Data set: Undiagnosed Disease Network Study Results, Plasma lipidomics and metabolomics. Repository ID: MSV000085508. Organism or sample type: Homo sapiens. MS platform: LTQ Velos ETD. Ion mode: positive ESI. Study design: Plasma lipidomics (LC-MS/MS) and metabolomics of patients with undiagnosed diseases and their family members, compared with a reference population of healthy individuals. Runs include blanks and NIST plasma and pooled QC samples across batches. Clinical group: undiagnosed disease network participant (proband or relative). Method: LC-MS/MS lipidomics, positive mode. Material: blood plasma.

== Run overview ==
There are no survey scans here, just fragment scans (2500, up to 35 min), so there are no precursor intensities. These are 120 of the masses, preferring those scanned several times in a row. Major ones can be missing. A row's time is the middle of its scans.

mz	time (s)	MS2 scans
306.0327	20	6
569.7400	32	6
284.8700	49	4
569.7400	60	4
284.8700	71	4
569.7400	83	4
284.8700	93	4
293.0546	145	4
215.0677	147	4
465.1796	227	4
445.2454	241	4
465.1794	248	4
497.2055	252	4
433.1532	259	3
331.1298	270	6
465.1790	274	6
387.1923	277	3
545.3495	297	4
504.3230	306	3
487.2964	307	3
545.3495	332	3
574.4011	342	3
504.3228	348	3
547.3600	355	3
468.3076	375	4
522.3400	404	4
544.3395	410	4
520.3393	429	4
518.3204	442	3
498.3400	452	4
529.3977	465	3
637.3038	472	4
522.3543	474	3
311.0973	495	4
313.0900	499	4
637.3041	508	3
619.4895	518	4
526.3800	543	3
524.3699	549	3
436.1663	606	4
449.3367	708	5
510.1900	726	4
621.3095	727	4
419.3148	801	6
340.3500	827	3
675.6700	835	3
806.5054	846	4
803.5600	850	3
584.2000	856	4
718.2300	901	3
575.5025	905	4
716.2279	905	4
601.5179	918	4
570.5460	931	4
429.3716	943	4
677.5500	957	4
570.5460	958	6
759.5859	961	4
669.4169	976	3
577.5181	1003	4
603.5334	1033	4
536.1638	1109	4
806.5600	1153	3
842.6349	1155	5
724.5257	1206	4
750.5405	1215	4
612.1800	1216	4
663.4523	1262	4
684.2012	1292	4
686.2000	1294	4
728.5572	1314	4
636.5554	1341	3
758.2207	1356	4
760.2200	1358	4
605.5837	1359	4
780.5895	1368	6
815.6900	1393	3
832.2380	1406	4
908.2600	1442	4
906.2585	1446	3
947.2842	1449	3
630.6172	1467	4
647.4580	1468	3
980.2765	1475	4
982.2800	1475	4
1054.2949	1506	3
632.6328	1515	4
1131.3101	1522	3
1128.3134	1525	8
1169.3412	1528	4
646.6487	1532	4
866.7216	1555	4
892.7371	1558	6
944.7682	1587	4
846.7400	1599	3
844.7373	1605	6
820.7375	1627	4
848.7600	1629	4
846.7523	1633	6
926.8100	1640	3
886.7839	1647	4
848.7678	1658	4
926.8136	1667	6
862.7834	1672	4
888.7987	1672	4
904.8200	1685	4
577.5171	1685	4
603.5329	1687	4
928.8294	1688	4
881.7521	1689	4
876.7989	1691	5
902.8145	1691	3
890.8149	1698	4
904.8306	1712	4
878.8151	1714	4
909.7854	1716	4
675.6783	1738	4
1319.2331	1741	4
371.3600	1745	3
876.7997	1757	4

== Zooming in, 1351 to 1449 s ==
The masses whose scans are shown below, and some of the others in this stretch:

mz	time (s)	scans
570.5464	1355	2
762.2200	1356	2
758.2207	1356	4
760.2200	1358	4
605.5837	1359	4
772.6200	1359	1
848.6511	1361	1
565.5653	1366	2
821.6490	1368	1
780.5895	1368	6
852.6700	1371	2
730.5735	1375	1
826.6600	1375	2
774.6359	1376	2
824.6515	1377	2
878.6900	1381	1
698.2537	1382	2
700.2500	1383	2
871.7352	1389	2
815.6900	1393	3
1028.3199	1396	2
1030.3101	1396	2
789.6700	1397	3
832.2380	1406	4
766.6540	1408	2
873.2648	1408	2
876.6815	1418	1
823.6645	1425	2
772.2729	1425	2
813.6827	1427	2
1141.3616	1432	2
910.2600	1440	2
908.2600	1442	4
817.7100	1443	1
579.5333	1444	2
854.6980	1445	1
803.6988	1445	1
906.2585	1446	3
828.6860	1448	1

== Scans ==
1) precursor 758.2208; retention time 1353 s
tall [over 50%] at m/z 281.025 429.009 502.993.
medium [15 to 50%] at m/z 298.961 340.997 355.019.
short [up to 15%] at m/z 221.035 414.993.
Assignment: Likely siloxane background ion. This scan alone may not settle the call. Confidence 0.93.

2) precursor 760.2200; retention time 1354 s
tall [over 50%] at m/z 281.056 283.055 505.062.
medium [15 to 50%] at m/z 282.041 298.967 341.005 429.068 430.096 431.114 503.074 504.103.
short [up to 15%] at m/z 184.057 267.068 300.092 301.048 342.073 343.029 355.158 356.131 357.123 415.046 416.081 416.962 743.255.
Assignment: Likely siloxane background ion. This scan alone may not settle the call. Confidence 0.93.

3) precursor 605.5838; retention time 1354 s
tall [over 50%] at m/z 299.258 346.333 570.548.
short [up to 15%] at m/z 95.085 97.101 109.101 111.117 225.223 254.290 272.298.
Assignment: Losses from the precursor: H2O + NH3 to 570.548. Low-mass fragments fit 111.117 C8H15+, 109.101 C8H13+, 97.101 C7H13+, 95.085 C7H11+.

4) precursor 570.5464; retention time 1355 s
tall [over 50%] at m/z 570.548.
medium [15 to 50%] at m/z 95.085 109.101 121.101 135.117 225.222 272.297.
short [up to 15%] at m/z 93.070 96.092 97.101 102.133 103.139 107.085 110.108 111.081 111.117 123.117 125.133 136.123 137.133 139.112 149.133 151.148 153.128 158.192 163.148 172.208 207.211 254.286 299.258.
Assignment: Low-mass fragments fit 163.148 C12H19+, 153.128 C10H17O+, 151.148 C11H19+, 149.133 C11H17+, 139.112 C9H15O+, 137.133 C10H17+, 135.117 C10H15+, 125.133 C9H17+, 123.117 C9H15+, 121.101 C9H13+, 111.117 C8H15+, 109.101 C8H13+, 107.085 C8H11+, 97.101 C7H13+, 95.085 C7H11+, 93.070 C7H9+.

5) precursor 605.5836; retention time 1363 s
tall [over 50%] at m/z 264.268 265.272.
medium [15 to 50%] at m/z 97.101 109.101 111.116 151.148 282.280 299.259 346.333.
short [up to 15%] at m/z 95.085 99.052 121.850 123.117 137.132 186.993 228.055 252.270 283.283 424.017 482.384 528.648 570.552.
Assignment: Low-mass fragments fit 151.148 C11H19+, 137.132 C10H17+, 123.117 C9H15+, 111.116 C8H15+, 109.101 C8H13+, 97.101 C7H13+, 95.085 C7H11+.

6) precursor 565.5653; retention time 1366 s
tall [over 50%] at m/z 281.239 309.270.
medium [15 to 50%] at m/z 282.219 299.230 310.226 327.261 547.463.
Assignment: Composition C36H73N2O2+; not identified further. This scan alone may not settle the call. Some main peaks are unassigned, so the spectrum may be mixed.

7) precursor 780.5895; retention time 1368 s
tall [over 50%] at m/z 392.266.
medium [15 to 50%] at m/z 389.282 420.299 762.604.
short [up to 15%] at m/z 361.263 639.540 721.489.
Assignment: Best ion formula, uncertain: C45H83NO7P+. This scan alone may not settle the call.

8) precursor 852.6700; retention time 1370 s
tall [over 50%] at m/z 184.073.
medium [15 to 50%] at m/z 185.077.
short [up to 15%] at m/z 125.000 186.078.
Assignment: Tentatively the lipid PC O-42:5 (C50H92NO7P, [M+H]+). The selected precursor is its M+2 isotope peak. Confidence 0.52.

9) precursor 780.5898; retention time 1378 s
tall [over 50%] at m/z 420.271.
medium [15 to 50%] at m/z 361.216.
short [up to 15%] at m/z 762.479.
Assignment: Composition C45H83NO7P+; not identified further. This scan alone may not settle the call.

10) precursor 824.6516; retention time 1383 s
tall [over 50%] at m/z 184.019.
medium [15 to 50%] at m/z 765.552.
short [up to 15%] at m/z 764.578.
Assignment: Best ion formula, uncertain: C48H91NO7P+. This scan alone may not settle the call. Some main peaks are unassigned, so the spectrum may be mixed.

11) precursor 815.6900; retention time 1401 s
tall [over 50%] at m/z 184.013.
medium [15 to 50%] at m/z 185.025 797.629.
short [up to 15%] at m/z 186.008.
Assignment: Tentatively the lipid SM 42:2;O2 (C47H93N2O6P, [M+H]+). The selected precursor is its M+2 isotope peak. Confidence 0.51.

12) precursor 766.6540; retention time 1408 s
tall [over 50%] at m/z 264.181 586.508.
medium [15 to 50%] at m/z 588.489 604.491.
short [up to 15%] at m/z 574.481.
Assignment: Composition C46H88NO7+; not identified further. This scan alone may not settle the call.

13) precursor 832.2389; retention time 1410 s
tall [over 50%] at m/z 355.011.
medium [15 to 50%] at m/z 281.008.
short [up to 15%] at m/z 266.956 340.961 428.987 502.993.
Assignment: Likely siloxane background ion. This scan alone may not settle the call. Confidence 0.93.

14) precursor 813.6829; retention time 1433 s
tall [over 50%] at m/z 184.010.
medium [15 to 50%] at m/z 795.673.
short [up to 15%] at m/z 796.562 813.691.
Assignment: Best ion formula, uncertain: C47H94N2O6P+. This scan alone may not settle the call.

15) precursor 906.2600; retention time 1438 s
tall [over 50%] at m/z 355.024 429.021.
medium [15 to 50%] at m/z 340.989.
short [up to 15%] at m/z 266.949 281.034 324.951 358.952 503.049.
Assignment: Likely siloxane background ion. This scan alone may not settle the call. Confidence 0.93.

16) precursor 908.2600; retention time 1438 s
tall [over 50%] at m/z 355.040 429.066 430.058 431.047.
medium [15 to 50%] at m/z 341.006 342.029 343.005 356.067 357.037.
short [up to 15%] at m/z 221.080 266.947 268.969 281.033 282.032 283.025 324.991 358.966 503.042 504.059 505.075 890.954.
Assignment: Likely siloxane background ion. This scan alone may not settle the call. Confidence 0.93.

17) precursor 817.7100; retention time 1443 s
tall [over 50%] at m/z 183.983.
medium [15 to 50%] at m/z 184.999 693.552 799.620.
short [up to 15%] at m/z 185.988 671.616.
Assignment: Best ion formula, uncertain: C47H98N2O6P+. This scan alone may not settle the call. Some main peaks are unassigned, so the spectrum may be mixed.

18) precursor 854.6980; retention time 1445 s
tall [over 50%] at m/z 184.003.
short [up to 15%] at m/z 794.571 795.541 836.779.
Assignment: Best ion formula, uncertain: C50H97NO7P+. This scan alone may not settle the call.

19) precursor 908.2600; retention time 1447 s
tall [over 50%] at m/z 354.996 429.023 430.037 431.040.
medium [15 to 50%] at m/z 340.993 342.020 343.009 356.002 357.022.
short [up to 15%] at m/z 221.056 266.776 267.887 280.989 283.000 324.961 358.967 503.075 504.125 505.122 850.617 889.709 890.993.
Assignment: Likely siloxane background ion. This scan alone may not settle the call. Confidence 0.93.

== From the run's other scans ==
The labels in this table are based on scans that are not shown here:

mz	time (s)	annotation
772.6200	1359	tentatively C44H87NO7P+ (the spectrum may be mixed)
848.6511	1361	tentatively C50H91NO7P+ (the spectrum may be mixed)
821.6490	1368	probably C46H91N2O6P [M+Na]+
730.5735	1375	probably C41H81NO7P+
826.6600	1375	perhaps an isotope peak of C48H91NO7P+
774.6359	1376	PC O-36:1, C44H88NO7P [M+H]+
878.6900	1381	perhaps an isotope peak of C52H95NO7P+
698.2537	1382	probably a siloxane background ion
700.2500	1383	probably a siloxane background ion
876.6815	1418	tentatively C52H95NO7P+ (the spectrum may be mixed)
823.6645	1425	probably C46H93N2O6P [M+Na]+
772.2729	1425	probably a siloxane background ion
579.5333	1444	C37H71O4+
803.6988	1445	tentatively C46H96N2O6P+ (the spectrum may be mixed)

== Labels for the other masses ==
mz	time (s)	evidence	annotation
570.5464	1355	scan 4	unassigned
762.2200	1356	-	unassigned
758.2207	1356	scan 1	probably a siloxane background ion
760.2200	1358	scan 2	probably a siloxane background ion
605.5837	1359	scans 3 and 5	unassigned
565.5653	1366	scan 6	probably C36H73N2O2+ (the spectrum may be mixed)
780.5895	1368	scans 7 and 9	tentatively C45H83NO7P+
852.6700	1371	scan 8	perhaps an isotope peak of C50H93NO7P+
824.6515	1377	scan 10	tentatively C48H91NO7P+ (the spectrum may be mixed)
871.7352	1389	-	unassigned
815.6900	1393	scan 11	perhaps an isotope peak of C47H94N2O6P+
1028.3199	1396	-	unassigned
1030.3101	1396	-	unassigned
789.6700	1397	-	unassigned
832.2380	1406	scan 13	probably a siloxane background ion
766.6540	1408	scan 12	probably C46H88NO7+
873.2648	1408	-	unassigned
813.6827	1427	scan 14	tentatively C47H94N2O6P+
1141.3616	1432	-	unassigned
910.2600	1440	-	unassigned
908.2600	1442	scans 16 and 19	probably a siloxane background ion
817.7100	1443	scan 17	tentatively C47H98N2O6P+ (the spectrum may be mixed)
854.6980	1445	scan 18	tentatively C50H97NO7P+
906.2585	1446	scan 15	probably a siloxane background ion
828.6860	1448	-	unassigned